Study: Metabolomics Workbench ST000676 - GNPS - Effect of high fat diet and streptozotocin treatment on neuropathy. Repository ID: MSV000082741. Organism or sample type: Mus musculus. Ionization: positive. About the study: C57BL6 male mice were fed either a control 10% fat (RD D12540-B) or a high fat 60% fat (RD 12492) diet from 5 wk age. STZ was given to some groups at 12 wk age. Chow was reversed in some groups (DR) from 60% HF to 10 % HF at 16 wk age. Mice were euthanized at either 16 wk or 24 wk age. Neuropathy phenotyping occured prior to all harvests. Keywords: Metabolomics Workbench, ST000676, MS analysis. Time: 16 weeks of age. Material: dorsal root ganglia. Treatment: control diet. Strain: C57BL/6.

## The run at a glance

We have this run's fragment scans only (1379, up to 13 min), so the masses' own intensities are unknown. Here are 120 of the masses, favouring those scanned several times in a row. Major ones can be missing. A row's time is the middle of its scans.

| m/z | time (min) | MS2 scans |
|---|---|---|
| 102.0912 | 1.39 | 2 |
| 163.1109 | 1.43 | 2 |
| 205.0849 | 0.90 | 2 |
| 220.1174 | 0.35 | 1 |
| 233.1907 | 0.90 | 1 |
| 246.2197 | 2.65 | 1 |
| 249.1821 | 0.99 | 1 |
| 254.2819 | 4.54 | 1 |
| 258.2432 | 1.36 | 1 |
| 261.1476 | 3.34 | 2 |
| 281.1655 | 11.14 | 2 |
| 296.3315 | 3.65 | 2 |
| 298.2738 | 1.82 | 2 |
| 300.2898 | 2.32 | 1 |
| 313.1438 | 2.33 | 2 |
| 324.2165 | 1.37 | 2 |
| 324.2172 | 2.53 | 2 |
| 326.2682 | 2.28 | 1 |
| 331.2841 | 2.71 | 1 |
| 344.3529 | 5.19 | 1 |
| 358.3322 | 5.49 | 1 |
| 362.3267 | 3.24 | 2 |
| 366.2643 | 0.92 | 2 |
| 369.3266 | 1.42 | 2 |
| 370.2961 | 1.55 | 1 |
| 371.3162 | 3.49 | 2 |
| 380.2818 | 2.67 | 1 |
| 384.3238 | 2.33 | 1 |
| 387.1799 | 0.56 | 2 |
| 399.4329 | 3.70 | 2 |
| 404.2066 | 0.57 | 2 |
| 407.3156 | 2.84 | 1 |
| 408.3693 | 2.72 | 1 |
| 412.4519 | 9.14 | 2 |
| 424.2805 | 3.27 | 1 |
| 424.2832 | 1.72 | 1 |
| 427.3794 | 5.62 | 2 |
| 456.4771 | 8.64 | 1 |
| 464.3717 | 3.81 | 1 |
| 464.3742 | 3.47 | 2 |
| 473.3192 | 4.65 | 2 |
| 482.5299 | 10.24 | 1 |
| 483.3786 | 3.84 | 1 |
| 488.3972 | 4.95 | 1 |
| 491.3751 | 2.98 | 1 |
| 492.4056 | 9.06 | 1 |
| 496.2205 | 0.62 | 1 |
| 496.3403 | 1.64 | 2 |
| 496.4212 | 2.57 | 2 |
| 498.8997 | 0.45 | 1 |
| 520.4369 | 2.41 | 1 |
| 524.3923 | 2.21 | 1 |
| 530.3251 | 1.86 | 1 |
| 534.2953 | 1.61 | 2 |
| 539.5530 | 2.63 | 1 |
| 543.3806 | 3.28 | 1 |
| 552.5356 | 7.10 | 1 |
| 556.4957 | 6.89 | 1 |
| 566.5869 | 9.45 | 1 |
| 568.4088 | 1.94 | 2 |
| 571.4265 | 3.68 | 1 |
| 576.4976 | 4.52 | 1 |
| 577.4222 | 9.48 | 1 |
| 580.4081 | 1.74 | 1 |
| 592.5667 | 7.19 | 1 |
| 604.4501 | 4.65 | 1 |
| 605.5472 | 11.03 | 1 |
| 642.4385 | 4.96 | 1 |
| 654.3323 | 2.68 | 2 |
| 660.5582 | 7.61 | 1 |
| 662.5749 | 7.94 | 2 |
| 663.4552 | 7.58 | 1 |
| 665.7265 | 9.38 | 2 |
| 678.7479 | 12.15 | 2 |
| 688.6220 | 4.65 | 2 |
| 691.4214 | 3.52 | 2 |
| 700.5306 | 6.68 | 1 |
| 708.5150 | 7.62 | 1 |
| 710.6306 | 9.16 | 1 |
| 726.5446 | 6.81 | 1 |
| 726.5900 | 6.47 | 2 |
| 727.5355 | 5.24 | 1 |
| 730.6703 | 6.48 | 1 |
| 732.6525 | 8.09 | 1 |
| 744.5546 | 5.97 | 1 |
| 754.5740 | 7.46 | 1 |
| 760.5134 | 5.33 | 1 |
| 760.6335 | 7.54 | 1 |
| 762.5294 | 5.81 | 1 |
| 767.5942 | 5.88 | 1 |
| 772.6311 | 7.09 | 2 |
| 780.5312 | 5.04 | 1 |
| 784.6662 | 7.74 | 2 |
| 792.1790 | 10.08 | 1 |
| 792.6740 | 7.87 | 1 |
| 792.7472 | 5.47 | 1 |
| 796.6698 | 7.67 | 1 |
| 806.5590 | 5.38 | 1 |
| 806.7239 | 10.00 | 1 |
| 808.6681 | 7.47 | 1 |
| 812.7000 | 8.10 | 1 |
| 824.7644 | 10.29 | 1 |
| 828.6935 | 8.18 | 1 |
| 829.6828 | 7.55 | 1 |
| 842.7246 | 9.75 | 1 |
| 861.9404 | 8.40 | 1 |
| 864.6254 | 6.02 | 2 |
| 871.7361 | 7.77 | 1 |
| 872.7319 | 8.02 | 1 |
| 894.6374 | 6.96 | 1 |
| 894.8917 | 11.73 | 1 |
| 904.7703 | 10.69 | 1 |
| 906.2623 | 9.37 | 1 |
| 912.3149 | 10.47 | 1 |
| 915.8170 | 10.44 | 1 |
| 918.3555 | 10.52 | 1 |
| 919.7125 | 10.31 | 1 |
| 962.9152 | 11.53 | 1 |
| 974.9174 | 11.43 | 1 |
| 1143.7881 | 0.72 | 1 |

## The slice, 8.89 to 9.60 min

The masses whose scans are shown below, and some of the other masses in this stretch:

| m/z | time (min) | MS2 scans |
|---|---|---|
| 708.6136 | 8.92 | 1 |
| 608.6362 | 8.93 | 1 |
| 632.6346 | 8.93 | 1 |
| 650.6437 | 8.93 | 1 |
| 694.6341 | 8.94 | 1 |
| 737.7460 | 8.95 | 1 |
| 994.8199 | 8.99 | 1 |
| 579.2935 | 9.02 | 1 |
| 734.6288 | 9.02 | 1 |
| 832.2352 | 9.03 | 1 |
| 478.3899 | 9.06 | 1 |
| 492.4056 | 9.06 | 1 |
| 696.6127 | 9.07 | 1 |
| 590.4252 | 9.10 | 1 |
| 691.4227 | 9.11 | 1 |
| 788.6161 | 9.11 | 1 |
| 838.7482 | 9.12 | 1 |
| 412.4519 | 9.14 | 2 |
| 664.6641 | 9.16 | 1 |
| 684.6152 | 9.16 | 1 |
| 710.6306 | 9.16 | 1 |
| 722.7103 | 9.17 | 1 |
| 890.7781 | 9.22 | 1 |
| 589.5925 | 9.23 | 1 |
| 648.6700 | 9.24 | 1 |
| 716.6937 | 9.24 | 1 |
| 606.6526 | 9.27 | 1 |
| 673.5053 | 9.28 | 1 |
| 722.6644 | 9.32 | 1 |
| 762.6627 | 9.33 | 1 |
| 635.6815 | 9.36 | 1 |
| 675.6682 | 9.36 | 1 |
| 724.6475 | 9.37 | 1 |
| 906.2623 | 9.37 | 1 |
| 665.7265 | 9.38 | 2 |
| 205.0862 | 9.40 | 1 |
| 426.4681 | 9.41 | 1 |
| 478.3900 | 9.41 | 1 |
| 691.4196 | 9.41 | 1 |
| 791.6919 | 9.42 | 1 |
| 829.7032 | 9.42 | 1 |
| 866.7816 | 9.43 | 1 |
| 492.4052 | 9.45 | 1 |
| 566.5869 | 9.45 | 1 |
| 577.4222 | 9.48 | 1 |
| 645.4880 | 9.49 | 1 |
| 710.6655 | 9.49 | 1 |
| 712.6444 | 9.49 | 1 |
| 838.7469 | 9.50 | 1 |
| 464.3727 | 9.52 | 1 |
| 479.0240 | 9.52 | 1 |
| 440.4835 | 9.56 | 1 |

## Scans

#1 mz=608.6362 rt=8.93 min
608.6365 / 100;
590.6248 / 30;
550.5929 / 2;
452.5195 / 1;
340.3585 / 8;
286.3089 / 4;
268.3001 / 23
Ion C40H82NO2+, likely [M+H]+ of C40H81NO2; structure open. Class: Fatty Acyls.
Fragment ions:
  268.3001 = C18H38N+
  286.3089 = C18H40NO+
  340.3585 = C22H46NO+
  550.5929 = C37H76NO+ loss of C3H6O
  590.6248 = C40H80NO+ loss of H2O
  608.6365 = C40H82NO2+ precursor

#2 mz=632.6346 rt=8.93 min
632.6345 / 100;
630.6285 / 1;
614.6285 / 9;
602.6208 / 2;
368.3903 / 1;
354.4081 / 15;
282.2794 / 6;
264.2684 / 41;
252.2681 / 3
The ion is C42H82NO2+. Class: Sphingolipids.
Fragment ions:
  252.2681 = C17H34N+
  264.2684 = C18H34N+
  282.2794 = C18H36NO+
  354.4081 = C24H52N+
  602.6208 = C41H80NO+ loss of CH2O
  632.6345 = C42H82NO2+ precursor

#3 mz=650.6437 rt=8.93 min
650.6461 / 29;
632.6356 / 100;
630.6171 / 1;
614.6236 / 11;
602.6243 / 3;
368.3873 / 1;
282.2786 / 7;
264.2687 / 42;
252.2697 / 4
Cer 18:1;O2/24:0, C42H83NO3, [M+H]+; ceramide by its class-specific fragments. Double-bond positions are not determined.
Fragment ions:
  264.2687 = C18H34N+
  282.2786 = C18H36NO+
  614.6236 = C42H80NO+ loss of 2 H2O
  632.6356 = C42H82NO2+ loss of H2O
  650.6461 = C42H84NO3+ precursor

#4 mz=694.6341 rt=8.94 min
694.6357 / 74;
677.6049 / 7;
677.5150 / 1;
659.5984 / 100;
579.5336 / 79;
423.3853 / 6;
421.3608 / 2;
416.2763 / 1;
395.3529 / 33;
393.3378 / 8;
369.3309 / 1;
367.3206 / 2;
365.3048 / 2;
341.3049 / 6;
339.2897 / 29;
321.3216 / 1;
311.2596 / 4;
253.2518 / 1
The fragments point to diacylglycerol: DG 18:1_22:1, C43H80O5, [M+NH4]+.
Fragment ions:
  339.2897 = C21H39O3+
  341.3049 = C21H41O3+
  393.3378 = C25H45O3+
  395.3529 = C25H47O3+
  423.3853 = C27H51O3+
  579.5336 = C37H71O4+
  659.5984 = C43H79O4+ loss of H2O + NH3
  677.6049 = C43H81O5+ loss of NH3
  694.6357 = C43H84NO5+ precursor

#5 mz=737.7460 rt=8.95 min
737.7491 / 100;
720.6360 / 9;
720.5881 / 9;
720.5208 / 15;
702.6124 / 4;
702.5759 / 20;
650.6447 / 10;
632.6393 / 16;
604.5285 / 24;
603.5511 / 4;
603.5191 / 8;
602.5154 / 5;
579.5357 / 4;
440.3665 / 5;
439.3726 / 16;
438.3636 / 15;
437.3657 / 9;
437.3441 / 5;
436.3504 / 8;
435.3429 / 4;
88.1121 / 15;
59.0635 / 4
Low-mass fragments fit 88.1121 C5H14N+.

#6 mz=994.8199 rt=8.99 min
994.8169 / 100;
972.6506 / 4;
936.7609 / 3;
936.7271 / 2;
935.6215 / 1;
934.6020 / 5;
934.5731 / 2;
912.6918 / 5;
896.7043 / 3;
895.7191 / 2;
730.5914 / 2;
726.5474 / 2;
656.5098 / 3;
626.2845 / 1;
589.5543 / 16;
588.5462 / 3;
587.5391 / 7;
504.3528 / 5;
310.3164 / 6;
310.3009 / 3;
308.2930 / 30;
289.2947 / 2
Best ion formula, uncertain: C59H113NO8P+. Class: Glycerophospholipids.
Fragment ions:
  308.2930 = C20H38NO+
  587.5391 = C39H71O3+
  588.5462 = C35H75NO3P+
  589.5543 = C39H73O3+
  895.7191 = C53H100O8P+ loss of C6H13N
  896.7043 = C52H99NO8P+ loss of C7H14
  994.8169 = C59H113NO8P+ precursor

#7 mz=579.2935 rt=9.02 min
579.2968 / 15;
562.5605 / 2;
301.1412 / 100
The ion is C32H44NaO8+.

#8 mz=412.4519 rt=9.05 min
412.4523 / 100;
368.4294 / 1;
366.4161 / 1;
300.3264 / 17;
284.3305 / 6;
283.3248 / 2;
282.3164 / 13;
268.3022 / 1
Ion C27H58NO+, likely [M]+ of C27H58NO; structure open. Class: Organonitrogen compounds.
Fragment ions:
  282.3164 = C19H40N+
  284.3305 = C19H42N+
  300.3264 = C19H42NO+
  412.4523 = C27H58NO+ precursor

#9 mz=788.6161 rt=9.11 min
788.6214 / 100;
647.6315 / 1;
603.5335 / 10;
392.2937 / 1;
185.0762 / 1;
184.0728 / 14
Lipid: PC 36:1 (C44H86NO8P, [M+H]+).
Fragment ions:
  184.0728 = C5H15NO4P+
  603.5335 = C39H71O4+
  647.6315 = C43H83O3+
  788.6214 = C44H87NO8P+ precursor

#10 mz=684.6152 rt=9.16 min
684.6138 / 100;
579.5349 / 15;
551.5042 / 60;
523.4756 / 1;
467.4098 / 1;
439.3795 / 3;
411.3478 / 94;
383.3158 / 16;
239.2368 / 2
Level 3: TG 38:0 | C41H78O6 | [M+NH4]+.
Fragment ions:
  383.3158 = C23H43O4+
  411.3478 = C25H47O4+
  551.5042 = C35H67O4+
  579.5349 = C37H71O4+
  684.6138 = C41H82NO6+ precursor

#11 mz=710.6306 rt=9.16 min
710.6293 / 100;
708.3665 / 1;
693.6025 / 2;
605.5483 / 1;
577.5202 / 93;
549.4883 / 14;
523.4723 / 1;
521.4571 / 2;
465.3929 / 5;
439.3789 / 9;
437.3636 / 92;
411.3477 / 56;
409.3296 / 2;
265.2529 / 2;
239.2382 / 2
[M+NH4]+ of TG 40:1, C43H80O6 (rule-based lipid annotation). Only the total of carbons and double bonds is known.
Fragment ions:
  411.3477 = C25H47O4+
  437.3636 = C27H49O4+
  439.3789 = C27H51O4+
  465.3929 = C29H53O4+
  549.4883 = C35H65O4+
  577.5202 = C37H69O4+
  710.6293 = C43H84NO6+ precursor

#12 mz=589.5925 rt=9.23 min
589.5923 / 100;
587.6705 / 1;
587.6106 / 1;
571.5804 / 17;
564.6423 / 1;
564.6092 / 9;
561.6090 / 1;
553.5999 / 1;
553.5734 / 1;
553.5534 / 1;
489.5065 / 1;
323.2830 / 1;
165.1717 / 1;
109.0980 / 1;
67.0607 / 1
Best ion formula, uncertain: C40H77O2+.
Candidates for C40H76O2 [M+H]+, with the chance of each:
  [(Z)-octadec-9-enyl] (Z)-docos-13-enoate, CCCCCCCCC=CCCCCCCCCCCCC(=O)OCCCCCCCCC=CCCCCCCCC, p=0.29
  CC1=C(CCC(C)CCCC(C)CCCCC(C)CCCC(C)CCC2C(C)CC(O)CC2(C)C)C(C)(C)CC(O)C1, p=0.04
  [(Z)-docos-13-enyl] (Z)-octadec-9-enoate, CCCCCCCCC=CCCCCCCCCCCCCOC(=O)CCCCCCCC=CCCCCCCCC, p=0.03
  something else, p=0.64
Fragment ions:
  571.5804 = C40H75O+ loss of H2O
  589.5923 = C40H77O2+ precursor

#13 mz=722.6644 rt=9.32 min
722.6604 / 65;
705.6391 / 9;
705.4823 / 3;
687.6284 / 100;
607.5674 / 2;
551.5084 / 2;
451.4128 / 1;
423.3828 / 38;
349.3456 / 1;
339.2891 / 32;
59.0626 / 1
Fragments are those of a diacylglycerol. Mass fits DG 18:1_24:1, C45H84O5, as [M+NH4]+. Chain lengths come from the fragments; sn-positions and double-bond positions are open.
Fragment ions:
  339.2891 = C21H39O3+
  423.3828 = C27H51O3+
  687.6284 = C45H83O4+ loss of H2O + NH3
  705.6391 = C45H85O5+ loss of NH3
  722.6604 = C45H88NO5+ precursor

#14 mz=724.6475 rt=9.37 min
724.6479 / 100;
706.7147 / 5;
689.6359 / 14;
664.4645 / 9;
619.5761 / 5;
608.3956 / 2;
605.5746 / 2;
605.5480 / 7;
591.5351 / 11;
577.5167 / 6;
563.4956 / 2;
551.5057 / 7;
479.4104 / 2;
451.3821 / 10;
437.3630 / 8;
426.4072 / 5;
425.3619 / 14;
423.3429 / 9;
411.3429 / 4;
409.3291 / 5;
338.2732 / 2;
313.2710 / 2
Level 3: TG 41:1 | C44H82O6 | [M+NH4]+.
Fragment ions:
  409.3291 = C25H45O4+
  425.3619 = C26H49O4+
  437.3630 = C27H49O4+
  479.4104 = C30H55O4+
  551.5057 = C35H67O4+
  577.5167 = C37H69O4+
  591.5351 = C38H71O4+
  605.5480 = C39H73O4+
  724.6479 = C44H86NO6+ precursor

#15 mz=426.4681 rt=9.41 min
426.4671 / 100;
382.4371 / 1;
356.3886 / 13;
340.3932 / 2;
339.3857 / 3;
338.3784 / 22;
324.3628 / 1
The ion is C28H60NO+. Class: Organonitrogen compounds.
Fragment ions:
  338.3784 = C23H48N+ loss of C5H12O
  340.3932 = C23H50N+ loss of C5H10O
  356.3886 = C23H50NO+ loss of C5H10
  426.4671 = C28H60NO+ precursor

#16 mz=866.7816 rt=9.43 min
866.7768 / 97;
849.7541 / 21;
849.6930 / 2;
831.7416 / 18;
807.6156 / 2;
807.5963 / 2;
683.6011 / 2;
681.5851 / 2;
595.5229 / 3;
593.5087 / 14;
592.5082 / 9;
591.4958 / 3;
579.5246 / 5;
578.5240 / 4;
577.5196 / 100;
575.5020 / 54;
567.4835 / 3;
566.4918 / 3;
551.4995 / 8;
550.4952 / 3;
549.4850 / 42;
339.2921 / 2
The ion is C53H104NO7+. Class: Glycerolipids.
Fragment ions:
  549.4850 = C35H65O4+
  551.4995 = C35H67O4+
  577.5196 = C37H69O4+
  831.7416 = C53H99O6+ loss of H2O + NH3
  849.7541 = C53H101O7+ loss of NH3
  866.7768 = C53H104NO7+ precursor

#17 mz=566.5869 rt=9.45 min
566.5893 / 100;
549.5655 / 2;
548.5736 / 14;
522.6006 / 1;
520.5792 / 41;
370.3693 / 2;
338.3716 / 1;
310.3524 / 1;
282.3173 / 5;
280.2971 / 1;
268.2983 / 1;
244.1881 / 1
Ion C37H76NO2+, likely [M+H]+ of C37H75NO2; structure open.
Fragment ions:
  370.3693 = C23H48NO2+
  520.5792 = C36H74N+ loss of CH2O2
  548.5736 = C37H74NO+ loss of H2O
  566.5893 = C37H76NO2+ precursor

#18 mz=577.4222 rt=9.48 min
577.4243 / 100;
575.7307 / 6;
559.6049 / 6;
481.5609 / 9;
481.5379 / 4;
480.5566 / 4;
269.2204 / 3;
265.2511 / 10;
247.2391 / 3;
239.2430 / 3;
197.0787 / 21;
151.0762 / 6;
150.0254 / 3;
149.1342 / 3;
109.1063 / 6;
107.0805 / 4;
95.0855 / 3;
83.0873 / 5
Low-mass fragments fit 151.0762 C9H11O2+, 107.0805 C3H11N2O2+, 95.0855 C7H11+.

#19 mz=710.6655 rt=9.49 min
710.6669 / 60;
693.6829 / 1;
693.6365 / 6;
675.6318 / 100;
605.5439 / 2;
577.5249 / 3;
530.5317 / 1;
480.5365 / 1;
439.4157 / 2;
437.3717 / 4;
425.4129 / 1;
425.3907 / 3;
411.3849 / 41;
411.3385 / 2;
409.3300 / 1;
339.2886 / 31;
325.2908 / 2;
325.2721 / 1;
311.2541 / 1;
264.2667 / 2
Fragments are those of a diacylglycerol. Mass fits DG 18:1_23:0, C44H84O5, as [M+NH4]+.
Fragment ions:
  339.2886 = C21H39O3+
  411.3849 = C26H51O3+
  675.6318 = C44H83O4+ loss of H2O + NH3
  693.6365 = C44H85O5+ loss of NH3
  710.6669 = C44H88NO5+ precursor

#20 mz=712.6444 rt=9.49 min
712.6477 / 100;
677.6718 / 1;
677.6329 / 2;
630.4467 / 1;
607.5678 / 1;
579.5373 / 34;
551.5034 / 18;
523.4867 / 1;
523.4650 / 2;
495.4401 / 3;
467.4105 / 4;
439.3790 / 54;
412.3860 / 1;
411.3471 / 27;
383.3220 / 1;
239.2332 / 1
The ion is C43H86NO6+. Class: Glycerolipids.
Fragment ions:
  411.3471 = C25H47O4+
  439.3790 = C27H51O4+
  467.4105 = C29H55O4+
  495.4401 = C31H59O4+
  551.5034 = C35H67O4+
  712.6477 = C43H86NO6+ precursor

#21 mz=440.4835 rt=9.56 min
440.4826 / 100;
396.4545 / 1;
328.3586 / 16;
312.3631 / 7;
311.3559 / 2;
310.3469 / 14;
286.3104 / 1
The ion is C29H62NO+.
Fragment ions:
  286.3104 = C18H40NO+
  310.3469 = C21H44N+
  312.3631 = C21H46N+
  328.3586 = C21H46NO+
  396.4545 = C27H58N+ loss of C2H4O
  440.4826 = C29H62NO+ precursor

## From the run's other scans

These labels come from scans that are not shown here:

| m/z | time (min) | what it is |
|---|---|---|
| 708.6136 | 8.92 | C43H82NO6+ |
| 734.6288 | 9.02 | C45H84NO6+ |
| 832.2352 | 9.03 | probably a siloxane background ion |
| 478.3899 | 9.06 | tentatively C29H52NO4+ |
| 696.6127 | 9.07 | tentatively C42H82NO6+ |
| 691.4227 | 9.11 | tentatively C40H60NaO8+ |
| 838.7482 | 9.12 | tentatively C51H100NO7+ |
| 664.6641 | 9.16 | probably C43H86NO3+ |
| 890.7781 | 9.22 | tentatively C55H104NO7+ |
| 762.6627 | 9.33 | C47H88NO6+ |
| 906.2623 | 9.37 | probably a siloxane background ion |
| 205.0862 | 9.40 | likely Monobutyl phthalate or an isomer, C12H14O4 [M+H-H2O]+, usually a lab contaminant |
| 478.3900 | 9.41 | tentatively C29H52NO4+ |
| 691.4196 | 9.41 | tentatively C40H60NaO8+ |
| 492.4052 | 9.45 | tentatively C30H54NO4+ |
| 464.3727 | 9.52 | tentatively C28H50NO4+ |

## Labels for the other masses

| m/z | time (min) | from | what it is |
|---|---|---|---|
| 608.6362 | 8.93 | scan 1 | probably C40H81NO2 [M+H]+ |
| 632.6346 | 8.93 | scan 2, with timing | probably [M+H-H2O]+ of the molecule that gives 650.6437 (Cer 18:1;O2/24:0) |
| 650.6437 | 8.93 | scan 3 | Cer 18:1;O2/24:0, C42H83NO3 [M+H]+ |
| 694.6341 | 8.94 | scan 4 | DG 18:1_22:1, C43H80O5 [M+NH4]+ |
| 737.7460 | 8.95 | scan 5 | unassigned |
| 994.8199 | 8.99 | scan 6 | tentatively C59H113NO8P+ |
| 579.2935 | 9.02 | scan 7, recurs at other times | C32H44NaO8+ (perhaps background, or a peak's tail) |
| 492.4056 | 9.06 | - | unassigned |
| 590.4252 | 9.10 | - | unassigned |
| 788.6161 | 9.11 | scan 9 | PC 36:1, C44H86NO8P [M+H]+ |
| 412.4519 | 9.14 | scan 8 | probably C27H58NO [M]+ |
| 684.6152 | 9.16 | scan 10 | TG 38:0, C41H78O6 [M+NH4]+ |
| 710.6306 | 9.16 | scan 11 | TG 40:1, C43H80O6 [M+NH4]+ |
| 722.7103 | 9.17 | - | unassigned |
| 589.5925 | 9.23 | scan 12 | tentatively C40H77O2+ |
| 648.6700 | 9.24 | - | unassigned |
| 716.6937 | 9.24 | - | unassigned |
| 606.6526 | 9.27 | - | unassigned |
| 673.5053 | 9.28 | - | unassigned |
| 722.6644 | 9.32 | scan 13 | DG 18:1_24:1, C45H84O5 [M+NH4]+ |
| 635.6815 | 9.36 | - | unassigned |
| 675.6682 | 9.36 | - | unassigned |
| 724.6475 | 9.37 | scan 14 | TG 41:1, C44H82O6 [M+NH4]+ |
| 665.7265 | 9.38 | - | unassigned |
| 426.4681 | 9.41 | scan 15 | C28H60NO+ |
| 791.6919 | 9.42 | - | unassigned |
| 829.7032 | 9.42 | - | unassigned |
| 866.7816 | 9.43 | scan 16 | C53H104NO7+ |
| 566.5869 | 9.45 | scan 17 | probably C37H75NO2 [M+H]+ |
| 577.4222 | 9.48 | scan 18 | unassigned |
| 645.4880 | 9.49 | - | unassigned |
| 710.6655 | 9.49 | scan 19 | DG 18:1_23:0, C44H84O5 [M+NH4]+ |
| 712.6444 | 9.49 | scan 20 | C43H86NO6+ |
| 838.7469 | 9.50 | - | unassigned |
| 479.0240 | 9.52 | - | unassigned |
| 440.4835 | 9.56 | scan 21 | C29H62NO+ |

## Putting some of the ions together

- At 8.93 min, 2 masses probably come from one molecule, Cer 18:1;O2/24:0 (C42H83NO3): 650.6437 [M+H]+ and 632.6346 [M+H-H2O]+.